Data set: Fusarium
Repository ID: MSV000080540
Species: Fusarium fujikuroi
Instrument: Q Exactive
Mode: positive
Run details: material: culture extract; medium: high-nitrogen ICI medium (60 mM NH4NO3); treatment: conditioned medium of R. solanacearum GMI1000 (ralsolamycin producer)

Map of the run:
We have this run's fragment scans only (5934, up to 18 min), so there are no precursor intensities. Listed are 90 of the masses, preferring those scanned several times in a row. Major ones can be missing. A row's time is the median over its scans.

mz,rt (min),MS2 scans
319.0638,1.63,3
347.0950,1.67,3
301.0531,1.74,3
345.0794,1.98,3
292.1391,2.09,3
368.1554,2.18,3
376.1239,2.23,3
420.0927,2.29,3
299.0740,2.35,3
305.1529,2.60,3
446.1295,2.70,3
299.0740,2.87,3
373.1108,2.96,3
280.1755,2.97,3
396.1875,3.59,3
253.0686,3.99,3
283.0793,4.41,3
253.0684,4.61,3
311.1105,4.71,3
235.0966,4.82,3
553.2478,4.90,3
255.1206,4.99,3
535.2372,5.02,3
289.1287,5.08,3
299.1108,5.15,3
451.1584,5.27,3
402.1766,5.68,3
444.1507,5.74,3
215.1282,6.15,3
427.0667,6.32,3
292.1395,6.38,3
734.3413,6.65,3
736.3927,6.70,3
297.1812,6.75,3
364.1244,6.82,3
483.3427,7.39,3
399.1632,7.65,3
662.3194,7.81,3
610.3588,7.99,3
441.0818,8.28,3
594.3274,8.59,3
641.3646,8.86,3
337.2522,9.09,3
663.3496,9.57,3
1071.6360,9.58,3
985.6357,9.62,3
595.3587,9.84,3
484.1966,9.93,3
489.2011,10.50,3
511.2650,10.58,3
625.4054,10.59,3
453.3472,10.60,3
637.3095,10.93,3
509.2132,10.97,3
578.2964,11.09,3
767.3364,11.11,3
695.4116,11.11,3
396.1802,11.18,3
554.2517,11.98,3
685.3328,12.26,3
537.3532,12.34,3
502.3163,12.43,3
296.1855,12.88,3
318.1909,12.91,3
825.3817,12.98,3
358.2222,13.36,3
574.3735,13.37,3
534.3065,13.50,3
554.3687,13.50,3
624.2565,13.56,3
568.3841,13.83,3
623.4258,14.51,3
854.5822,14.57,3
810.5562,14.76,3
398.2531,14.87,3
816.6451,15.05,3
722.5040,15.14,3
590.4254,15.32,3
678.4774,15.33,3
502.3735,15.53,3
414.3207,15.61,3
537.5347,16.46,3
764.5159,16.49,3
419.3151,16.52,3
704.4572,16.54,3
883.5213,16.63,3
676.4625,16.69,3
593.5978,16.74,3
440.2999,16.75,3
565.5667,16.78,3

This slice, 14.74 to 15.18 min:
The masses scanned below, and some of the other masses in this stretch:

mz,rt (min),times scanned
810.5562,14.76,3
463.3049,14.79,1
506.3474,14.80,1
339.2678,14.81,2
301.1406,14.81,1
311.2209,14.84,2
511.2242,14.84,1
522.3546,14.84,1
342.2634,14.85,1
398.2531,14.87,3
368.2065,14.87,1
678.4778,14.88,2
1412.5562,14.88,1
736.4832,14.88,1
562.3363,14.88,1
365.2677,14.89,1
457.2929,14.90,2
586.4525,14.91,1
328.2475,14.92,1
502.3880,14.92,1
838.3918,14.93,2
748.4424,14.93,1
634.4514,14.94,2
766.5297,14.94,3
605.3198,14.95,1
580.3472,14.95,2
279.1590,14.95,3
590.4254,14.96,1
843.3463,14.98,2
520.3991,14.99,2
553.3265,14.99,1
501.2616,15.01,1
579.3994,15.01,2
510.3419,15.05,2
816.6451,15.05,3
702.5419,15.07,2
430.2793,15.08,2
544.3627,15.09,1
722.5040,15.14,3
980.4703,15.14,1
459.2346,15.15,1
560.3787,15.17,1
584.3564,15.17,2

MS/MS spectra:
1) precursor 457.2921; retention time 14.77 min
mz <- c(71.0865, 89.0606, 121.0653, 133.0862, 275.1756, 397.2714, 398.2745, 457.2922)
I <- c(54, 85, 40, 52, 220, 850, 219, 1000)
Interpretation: Likely formula C26H42O5 ([M+Na]+, ion C26H42NaO5+). Estimated probability 0.94.
Fragment ions:
- 71.0865 = C5H11+
- 121.0653 = C8H9O+
- 397.2714 = C24H38NaO3+ loss of C2H4O2
- 457.2922 = precursor

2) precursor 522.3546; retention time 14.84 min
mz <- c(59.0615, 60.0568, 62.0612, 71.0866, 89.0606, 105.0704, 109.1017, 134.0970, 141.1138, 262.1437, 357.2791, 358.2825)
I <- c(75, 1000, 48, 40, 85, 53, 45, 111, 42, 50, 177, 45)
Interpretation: Tentative formulas, best first: C26H53NO7P+ 0.53. Top candidate: [M+H]+ of C26H52NO7P. Under C26H53NO7P+: assigned ions: 357.2791 C24H37O2+, 262.1437 C15H20NO3+, 134.0970 C9H12N+, 109.1017 C8H13+, 105.0704 C8H9+, 71.0866 C5H11+. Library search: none.

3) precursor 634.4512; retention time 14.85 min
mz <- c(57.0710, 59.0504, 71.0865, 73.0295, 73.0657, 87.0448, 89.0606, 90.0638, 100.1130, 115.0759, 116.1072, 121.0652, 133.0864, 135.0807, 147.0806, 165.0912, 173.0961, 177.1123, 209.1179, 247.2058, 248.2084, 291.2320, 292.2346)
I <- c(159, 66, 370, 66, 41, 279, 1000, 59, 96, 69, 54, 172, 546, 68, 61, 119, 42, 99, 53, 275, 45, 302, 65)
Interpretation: Nonoxynol-9, CCCCCCCCCc1ccc(OCCOCCOCCOCCOCCOCCOCCOCCOCCO)cc1 or a close isomer (C33H60O10, [M+NH4]+). Estimated probability 1.00.
Fragment ions:
- 57.0710 = C4H9+
- 71.0865 = C5H11+
- 73.0295 = C3H5O2+
- 73.0657 = C4H9O+
- 87.0448 = C4H7O2+
- 89.0606 = C4H9O2+
- 115.0759 = C6H11O2+
- 121.0652 = C8H9O+
- 133.0864 = C6H13O3+
- 135.0807 = C9H11O+
- 147.0806 = C10H11O+
- 165.0912 = C10H13O2+
- 173.0961 = C12H13O+
- 177.1123 = C8H17O4+
- 209.1179 = C12H17O3+
- 247.2058 = C17H27O+
- 291.2320 = C19H31O2+
Structure candidates for C33H60O10 [M+NH4]+, most likely first:
- Nonoxynol-9, CCCCCCCCCc1ccc(OCCOCCOCCOCCOCCOCCOCCOCCOCCO)cc1: 0.23
- not listed: 0.77

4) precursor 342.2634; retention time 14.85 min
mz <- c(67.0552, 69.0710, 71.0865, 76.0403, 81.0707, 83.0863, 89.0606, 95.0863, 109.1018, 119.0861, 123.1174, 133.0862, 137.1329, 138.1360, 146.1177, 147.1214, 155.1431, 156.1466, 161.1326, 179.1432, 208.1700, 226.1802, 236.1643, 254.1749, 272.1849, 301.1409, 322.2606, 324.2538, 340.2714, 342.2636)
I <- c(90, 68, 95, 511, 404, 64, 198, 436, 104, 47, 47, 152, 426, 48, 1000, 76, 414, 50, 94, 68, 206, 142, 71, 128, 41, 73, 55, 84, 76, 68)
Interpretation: Composition C19H36NO4+; not identified further. Estimated probability 0.99. Likely class: Carboxylic acids and derivatives.
Fragment ions:
- 67.0552 = C5H7+
- 69.0710 = C5H9+
- 71.0865 = C5H11+
- 76.0403 = C2H6NO2+
- 81.0707 = C6H9+
- 83.0863 = C6H11+
- 95.0863 = C7H11+
- 109.1018 = C8H13+
- 119.0861 = C9H11+
- 123.1174 = C9H15+
- 137.1329 = C10H17+
- 146.1177 = C7H16NO2+
- 155.1431 = C10H19O+
- 161.1326 = C12H17+
- 179.1432 = C12H19O+
- 208.1700 = C13H22NO+
- 226.1802 = C13H24NO2+
- 254.1749 = C14H24NO3+ loss of C5H12O
- 324.2538 = C19H34NO3+ loss of H2O
- 342.2636 = precursor

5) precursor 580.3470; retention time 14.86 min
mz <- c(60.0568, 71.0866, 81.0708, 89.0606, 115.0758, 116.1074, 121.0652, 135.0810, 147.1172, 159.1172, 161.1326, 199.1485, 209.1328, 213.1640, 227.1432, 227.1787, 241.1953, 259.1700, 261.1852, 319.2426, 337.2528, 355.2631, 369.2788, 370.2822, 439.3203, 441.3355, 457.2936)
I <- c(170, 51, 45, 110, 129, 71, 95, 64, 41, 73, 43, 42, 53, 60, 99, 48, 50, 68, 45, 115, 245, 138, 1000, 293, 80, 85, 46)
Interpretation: Small ions: 159.1172 C12H15+, 135.0810 C9H11O+, 121.0652 C8H9O+, 116.1074 C6H14NO+, 115.0758 C6H11O2+, 89.0606 C4H9O2+. No formula scored well. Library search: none.

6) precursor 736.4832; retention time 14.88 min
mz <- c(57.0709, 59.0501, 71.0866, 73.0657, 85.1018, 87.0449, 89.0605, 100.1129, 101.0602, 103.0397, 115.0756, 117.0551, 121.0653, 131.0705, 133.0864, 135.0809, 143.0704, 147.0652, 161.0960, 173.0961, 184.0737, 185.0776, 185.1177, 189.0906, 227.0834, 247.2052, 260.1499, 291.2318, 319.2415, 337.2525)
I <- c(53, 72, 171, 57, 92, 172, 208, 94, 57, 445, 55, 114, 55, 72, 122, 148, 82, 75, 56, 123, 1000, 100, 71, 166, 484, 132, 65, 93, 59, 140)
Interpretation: Small ions: 135.0809 C9H11O+, 133.0864 C6H13O3+, 131.0705 C6H11O3+, 121.0653 C8H9O+, 117.0551 C5H9O3+, 115.0756 C6H11O2+, 103.0397 C4H7O3+, 101.0602 C5H9O2+, 100.1129 C6H14N+, 89.0605 C4H9O2+, 87.0449 C4H7O2+, 85.1018 C6H13+, 73.0657 C4H9O+. Commonly read as 89.0605 (polyethylene glycol unit), though other structures fit. No formula scored well. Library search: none.

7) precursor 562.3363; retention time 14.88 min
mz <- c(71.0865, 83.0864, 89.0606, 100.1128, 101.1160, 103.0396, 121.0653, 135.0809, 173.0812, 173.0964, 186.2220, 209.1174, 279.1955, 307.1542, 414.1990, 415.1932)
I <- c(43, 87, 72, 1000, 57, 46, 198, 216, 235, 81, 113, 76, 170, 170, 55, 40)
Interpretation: Tentative formulas, best first: C31H48NO8+ 0.73. Under C31H48NO8+: assigned product ions: 307.1542 C17H23O5+, 279.1955 C17H27O3+, 209.1174 C12H17O3+, 186.2220 C12H28N+, 173.0964 C12H13O+, 173.0812 C8H13O4+, 135.0809 C9H11O+, 121.0653 C8H9O+, 103.0396 C4H7O3+, 100.1128 C6H14N+, 83.0864 C6H11+, 71.0865 C5H11+. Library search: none.

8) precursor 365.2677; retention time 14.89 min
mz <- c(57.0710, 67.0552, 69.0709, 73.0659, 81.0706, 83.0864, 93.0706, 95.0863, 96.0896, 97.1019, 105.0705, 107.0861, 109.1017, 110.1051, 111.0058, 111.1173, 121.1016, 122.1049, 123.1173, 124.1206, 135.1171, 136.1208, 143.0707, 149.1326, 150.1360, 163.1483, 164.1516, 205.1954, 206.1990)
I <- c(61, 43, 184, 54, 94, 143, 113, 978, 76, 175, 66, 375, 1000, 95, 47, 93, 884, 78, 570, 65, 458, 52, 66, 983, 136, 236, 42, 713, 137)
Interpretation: Likely formula C22H36O4 ([M+H]+, ion C22H37O4+). Estimated probability 0.96. Likely class: Prenol lipids.
Fragment ions:
- 57.0710 = C4H9+
- 67.0552 = C5H7+
- 69.0709 = C5H9+
- 73.0659 = C4H9O+
- 81.0706 = C6H9+
- 83.0864 = C6H11+
- 93.0706 = C7H9+
- 95.0863 = C7H11+
- 97.1019 = C7H13+
- 105.0705 = C8H9+
- 107.0861 = C8H11+
- 109.1017 = C8H13+
- 111.1173 = C8H15+
- 121.1016 = C9H13+
- 123.1173 = C9H15+
- 135.1171 = C10H15+
- 149.1326 = C11H17+
- 163.1483 = C12H19+
- 205.1954 = C15H25+

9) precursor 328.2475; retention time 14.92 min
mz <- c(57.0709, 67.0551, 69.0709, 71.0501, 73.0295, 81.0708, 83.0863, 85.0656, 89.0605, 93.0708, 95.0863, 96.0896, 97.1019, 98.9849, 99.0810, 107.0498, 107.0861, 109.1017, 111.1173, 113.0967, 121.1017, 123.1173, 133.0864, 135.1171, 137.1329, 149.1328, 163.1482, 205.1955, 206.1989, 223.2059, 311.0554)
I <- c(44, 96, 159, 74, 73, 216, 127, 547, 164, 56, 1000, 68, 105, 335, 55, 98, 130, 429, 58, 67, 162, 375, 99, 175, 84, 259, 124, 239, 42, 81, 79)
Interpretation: Likely formula C18H30O4 ([M+NH4]+, ion C18H34NO4+). Estimated probability 0.85.
Fragment ions:
- 57.0709 = C4H9+
- 67.0551 = C5H7+
- 69.0709 = C5H9+
- 71.0501 = C4H7O+
- 73.0295 = C3H5O2+
- 81.0708 = C6H9+
- 83.0863 = C6H11+
- 85.0656 = C5H9O+
- 93.0708 = C7H9+
- 95.0863 = C7H11+
- 97.1019 = C7H13+
- 99.0810 = C6H11O+
- 107.0498 = C7H7O+
- 107.0861 = C8H11+
- 109.1017 = C8H13+
- 111.1173 = C8H15+
- 113.0967 = C7H13O+
- 121.1017 = C9H13+
- 123.1173 = C9H15+
- 135.1171 = C10H15+
- 137.1329 = C10H17+
- 149.1328 = C11H17+
- 163.1482 = C12H19+
- 205.1955 = C15H25+
- 223.2059 = C15H27O+

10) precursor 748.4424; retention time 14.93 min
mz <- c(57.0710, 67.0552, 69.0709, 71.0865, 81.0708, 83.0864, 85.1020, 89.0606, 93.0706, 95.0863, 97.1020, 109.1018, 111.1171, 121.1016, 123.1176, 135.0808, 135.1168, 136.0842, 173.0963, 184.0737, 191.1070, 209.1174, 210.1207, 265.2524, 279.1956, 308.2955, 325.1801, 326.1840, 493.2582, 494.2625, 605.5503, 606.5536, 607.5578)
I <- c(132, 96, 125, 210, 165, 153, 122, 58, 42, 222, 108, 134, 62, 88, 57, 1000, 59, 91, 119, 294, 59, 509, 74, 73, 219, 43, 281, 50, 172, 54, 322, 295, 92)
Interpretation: Small ions: 135.1168 C10H15+, 135.0808 C9H11O+, 123.1176 C9H15+, 121.1016 C9H13+, 111.1171 C8H15+, 109.1018 C8H13+, 97.1020 C7H13+, 95.0863 C7H11+, 89.0606 C4H9O2+, 85.1020 C6H13+, 83.0864 C6H11+, 81.0708 C6H9+. No formula scored well. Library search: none.

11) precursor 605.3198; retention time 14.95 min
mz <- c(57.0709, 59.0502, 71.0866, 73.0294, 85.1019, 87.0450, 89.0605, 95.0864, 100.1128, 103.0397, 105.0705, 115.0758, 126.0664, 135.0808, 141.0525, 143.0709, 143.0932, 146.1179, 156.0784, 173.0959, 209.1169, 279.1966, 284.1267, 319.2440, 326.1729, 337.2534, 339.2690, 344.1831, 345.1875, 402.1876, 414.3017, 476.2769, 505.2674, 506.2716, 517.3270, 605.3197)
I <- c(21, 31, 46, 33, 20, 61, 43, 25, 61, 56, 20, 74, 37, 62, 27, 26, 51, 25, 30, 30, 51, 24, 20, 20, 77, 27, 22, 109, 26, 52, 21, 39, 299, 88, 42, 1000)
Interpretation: Small ions: 146.1179 C7H16NO2+, 143.0932 C5H11N4O+, 135.0808 C9H11O+, 126.0664 C5H8N3O+, 115.0758 C6H11O2+, 105.0705 C8H9+, 103.0397 C4H7O3+, 100.1128 C6H14N+, 95.0864 C7H11+, 89.0605 C4H9O2+, 87.0450 C4H7O2+, 85.1019 C6H13+, 73.0294 C3H5O2+. No formula scored well. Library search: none.

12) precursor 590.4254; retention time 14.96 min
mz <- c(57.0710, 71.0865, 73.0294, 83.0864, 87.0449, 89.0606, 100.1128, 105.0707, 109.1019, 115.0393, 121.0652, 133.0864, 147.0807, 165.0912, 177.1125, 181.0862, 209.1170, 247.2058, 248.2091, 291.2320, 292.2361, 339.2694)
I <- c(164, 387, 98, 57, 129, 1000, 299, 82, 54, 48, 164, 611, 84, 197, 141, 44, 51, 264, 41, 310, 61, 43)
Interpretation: Composition C31H60NO9+; not identified further. Estimated probability 1.00.
Fragment ions:
- 57.0710 = C4H9+
- 71.0865 = C5H11+
- 73.0294 = C3H5O2+
- 83.0864 = C6H11+
- 87.0449 = C4H7O2+
- 105.0707 = C8H9+
- 109.1019 = C8H13+
- 115.0393 = C5H7O3+
- 121.0652 = C8H9O+
- 147.0807 = C10H11O+
- 165.0912 = C10H13O2+
- 181.0862 = C10H13O3+
- 209.1170 = C12H17O3+
- 247.2058 = C17H27O+
- 291.2320 = C19H31O2+

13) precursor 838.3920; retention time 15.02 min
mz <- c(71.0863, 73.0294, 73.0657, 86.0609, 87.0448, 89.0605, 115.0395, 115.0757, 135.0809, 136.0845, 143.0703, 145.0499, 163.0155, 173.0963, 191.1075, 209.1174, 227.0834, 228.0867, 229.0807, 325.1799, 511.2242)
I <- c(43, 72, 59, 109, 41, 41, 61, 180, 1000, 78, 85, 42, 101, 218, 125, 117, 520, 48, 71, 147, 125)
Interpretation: Small ions: 135.0809 C9H11O+, 115.0757 C6H11O2+, 115.0395 C5H7O3+, 86.0609 C4H8NO+, 73.0657 C4H9O+. No formula scored well. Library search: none.

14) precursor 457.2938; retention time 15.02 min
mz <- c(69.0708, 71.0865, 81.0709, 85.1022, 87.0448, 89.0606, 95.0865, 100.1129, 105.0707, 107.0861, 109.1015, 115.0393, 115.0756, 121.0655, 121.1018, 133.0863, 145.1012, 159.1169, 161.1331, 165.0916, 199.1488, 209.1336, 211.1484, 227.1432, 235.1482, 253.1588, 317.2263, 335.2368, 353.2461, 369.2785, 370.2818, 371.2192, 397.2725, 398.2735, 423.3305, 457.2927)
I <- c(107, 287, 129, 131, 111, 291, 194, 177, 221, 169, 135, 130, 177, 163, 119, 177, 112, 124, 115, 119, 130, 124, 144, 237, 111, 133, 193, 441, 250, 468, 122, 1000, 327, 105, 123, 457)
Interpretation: Small ions: 161.1331 C12H17+, 159.1169 C12H15+, 145.1012 C11H13+, 133.0863 C6H13O3+, 121.1018 C9H13+, 121.0655 C8H9O+, 115.0756 C6H11O2+, 115.0393 C5H7O3+, 109.1015 C8H13+, 107.0861 C8H11+, 105.0707 C8H9+, 100.1129 C6H14N+, 95.0865 C7H11+, 89.0606 C4H9O2+, 87.0448 C4H7O2+, 69.0708 C5H9+. Commonly read as 133.0863 (polyethylene glycol unit), 89.0606 (polyethylene glycol unit), though other structures fit. No formula scored well. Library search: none.

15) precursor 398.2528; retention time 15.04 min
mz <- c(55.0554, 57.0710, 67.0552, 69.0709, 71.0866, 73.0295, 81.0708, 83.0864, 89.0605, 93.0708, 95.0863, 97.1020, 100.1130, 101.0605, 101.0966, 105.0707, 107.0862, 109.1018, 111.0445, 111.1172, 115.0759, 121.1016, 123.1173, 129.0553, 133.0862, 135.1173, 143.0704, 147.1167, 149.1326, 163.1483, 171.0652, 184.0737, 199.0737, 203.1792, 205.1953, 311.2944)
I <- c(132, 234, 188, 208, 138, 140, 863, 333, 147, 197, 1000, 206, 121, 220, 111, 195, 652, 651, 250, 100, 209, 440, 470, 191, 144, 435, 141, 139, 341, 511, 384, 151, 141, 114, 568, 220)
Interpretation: Best ion formula, uncertain: C21H36NO6+. Estimated probability 0.64.
Fragment ions:
- 55.0554 = C4H7+
- 57.0710 = C4H9+
- 67.0552 = C5H7+
- 69.0709 = C5H9+
- 71.0866 = C5H11+
- 73.0295 = C3H5O2+
- 81.0708 = C6H9+
- 83.0864 = C6H11+
- 93.0708 = C7H9+
- 95.0863 = C7H11+
- 97.1020 = C7H13+
- 101.0605 = C5H9O2+
- 101.0966 = C6H13O+
- 105.0707 = C8H9+
- 107.0862 = C8H11+
- 109.1018 = C8H13+
- 111.0445 = C6H7O2+
- 111.1172 = C8H15+
- 115.0759 = C6H11O2+
- 121.1016 = C9H13+
- 123.1173 = C9H15+
- 129.0553 = C6H9O3+
- 135.1173 = C10H15+
- 147.1167 = C11H15+
- 149.1326 = C11H17+
- 163.1483 = C12H19+
- 171.0652 = C8H11O4+
- 203.1792 = C15H23+
- 205.1953 = C15H25+

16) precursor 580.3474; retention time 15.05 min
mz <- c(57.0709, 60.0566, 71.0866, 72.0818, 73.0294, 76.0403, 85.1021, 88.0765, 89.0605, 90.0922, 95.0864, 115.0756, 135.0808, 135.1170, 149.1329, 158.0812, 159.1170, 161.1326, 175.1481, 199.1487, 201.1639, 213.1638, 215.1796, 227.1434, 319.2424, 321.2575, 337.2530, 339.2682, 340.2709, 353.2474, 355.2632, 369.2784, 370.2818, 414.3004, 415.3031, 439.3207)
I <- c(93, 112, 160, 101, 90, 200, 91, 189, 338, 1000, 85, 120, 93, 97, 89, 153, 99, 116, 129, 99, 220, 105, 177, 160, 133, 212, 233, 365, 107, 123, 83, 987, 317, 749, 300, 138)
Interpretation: Best ion formula, uncertain: C31H50NO9+. Estimated probability 0.58.
Fragment ions:
- 57.0709 = C4H9+
- 71.0866 = C5H11+
- 73.0294 = C3H5O2+
- 85.1021 = C6H13+
- 95.0864 = C7H11+
- 115.0756 = C6H11O2+
- 135.0808 = C9H11O+
- 135.1170 = C10H15+
- 149.1329 = C11H17+
- 158.0812 = C7H12NO3+
- 159.1170 = C12H15+
- 161.1326 = C12H17+
- 175.1481 = C13H19+
- 199.1487 = C15H19+
- 201.1639 = C15H21+
- 213.1638 = C16H21+
- 215.1796 = C16H23+
- 227.1434 = C16H19O+
- 321.2575 = C24H33+
- 337.2530 = C24H33O+
- 339.2682 = C24H35O+
- 353.2474 = C24H33O2+
- 355.2632 = C24H35O2+
- 369.2784 = C25H37O2+
- 414.3004 = C26H40NO3+
- 439.3207 = C29H43O3+

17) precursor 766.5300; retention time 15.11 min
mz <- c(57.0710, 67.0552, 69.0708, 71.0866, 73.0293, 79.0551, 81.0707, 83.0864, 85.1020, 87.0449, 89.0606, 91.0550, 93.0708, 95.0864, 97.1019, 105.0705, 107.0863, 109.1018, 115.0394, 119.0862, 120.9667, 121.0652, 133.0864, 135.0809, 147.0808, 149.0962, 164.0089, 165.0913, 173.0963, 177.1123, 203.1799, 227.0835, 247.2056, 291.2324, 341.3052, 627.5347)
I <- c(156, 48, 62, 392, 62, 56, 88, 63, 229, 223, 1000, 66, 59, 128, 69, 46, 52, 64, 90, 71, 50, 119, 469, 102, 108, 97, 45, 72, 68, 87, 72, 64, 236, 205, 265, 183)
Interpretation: [M+NH4]+ of C39H72O13; a weak lead is CCCCCCCCCc1ccc(OCCOCCOCCOCCOCCOCCOCCOCCOCCOCCOCCOCCO)cc1 or something close to it. Estimated probability 0.52.
Fragment ions:
- 57.0710 = C4H9+
- 67.0552 = C5H7+
- 69.0708 = C5H9+
- 71.0866 = C5H11+
- 73.0293 = C3H5O2+
- 79.0551 = C6H7+
- 81.0707 = C6H9+
- 83.0864 = C6H11+
- 85.1020 = C6H13+
- 87.0449 = C4H7O2+
- 89.0606 = C4H9O2+
- 91.0550 = C7H7+
- 93.0708 = C7H9+
- 95.0864 = C7H11+
- 97.1019 = C7H13+
- 105.0705 = C8H9+
- 107.0863 = C8H11+
- 109.1018 = C8H13+
- 115.0394 = C5H7O3+
- 119.0862 = C9H11+
- 121.0652 = C8H9O+
- 133.0864 = C6H13O3+
- 135.0809 = C9H11O+
- 147.0808 = C10H11O+
- 149.0962 = C10H13O+
- 165.0913 = C10H13O2+
- 173.0963 = C12H13O+
- 177.1123 = C8H17O4+
- 203.1799 = C15H23+
- 247.2056 = C17H27O+
- 291.2324 = C19H31O2+
- 341.3052 = C21H41O3+
Structure candidates for C39H72O13 [M+NH4]+, most likely first:
- CCCCCCCCCc1ccc(OCCOCCOCCOCCOCCOCCOCCOCCOCCOCCOCCOCCO)cc1: 0.34
- CCCCCCC(C)(C)c1ccc(OCCOCCOCCOCCOCCOCCOCCOCCOCCOCCOCCOCCO)cc1: 0.10
- CCC(C)CCC(CC)c1ccc(OCCOCCOCCOCCOCCOCCOCCOCCOCCOCCOCCOCCO)cc1: 0.06
- CCCCC(CCCC)c1ccc(OCCOCCOCCOCCOCCOCCOCCOCCOCCOCCOCCOCCO)cc1: 0.03
- not listed: 0.47

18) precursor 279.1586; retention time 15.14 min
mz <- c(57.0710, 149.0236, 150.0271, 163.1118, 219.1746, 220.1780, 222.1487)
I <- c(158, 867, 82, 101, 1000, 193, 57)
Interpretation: [M+H]+ of C16H22O4; a weak lead is Diisobutyl phthalate, CC(C)COC(=O)c1ccccc1C(=O)OCC(C)C or something close to it. Estimated probability 0.56. Likely class: Benzene and substituted derivatives.
Fragment ions:
- 57.0710 = C4H9+
- 149.0236 = C8H5O3+
- 163.1118 = C11H15O+

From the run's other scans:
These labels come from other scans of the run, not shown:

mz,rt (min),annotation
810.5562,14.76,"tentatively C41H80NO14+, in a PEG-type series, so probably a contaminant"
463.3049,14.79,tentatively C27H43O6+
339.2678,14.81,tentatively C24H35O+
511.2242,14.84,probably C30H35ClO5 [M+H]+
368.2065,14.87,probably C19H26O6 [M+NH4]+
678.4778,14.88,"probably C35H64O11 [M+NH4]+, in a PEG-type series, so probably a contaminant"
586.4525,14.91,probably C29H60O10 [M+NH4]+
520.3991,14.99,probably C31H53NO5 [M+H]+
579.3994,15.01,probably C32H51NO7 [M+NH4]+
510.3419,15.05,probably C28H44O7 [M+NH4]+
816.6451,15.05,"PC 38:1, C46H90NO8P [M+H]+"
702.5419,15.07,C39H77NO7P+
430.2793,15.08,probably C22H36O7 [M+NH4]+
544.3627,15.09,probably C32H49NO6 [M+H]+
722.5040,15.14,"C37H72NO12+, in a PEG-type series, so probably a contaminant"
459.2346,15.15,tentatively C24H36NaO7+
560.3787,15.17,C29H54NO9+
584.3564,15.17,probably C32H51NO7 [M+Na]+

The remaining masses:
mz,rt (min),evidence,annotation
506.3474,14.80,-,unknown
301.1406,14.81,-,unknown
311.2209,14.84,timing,probably [M+H]+ of the molecule that gives 328.2475 (C18H30O4)
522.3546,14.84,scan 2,unknown
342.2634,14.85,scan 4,C19H36NO4+
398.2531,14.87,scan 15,tentatively C21H36NO6+
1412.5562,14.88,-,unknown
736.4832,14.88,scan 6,unknown
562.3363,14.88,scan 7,unknown
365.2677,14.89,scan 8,probably C22H36O4 [M+H]+
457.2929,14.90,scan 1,probably C26H42O5 [M+Na]+
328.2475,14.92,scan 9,probably C18H30O4 [M+NH4]+
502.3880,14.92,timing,probably [M+H-H2O]+ of the molecule that gives 520.3991 (C31H53NO5)
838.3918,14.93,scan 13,unknown
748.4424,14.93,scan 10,unknown
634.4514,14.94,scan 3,"Nonoxynol-9 or an isomer, C33H60O10 [M+NH4]+, usually a lab contaminant"
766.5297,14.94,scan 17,"tentatively CCCCCCCCCc1ccc(OCCOCCOCCOCCOCCOCCOCCOCCOCCOCCOCCOCCO)cc1 or an isomer, C39H72O13 [M+NH4]+, usually a lab contaminant"
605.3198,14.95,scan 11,unknown
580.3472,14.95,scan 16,tentatively C31H50NO9+
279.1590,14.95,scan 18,"tentatively Diisobutyl phthalate or an isomer, C16H22O4 [M+H]+, usually a lab contaminant"
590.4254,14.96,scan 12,"C31H60NO9+, in a PEG-type series, so probably a contaminant"
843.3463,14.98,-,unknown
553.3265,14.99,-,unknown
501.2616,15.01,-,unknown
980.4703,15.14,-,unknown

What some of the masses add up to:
- At 14.92 min, 2 masses probably come from one molecule, C18H30O4: 328.2475 [M+NH4]+ and 311.2209 [M+H]+.
- At 14.99 min, 2 masses probably come from one molecule, C31H53NO5: 520.3991 [M+H]+ and 502.3880 [M+H-H2O]+.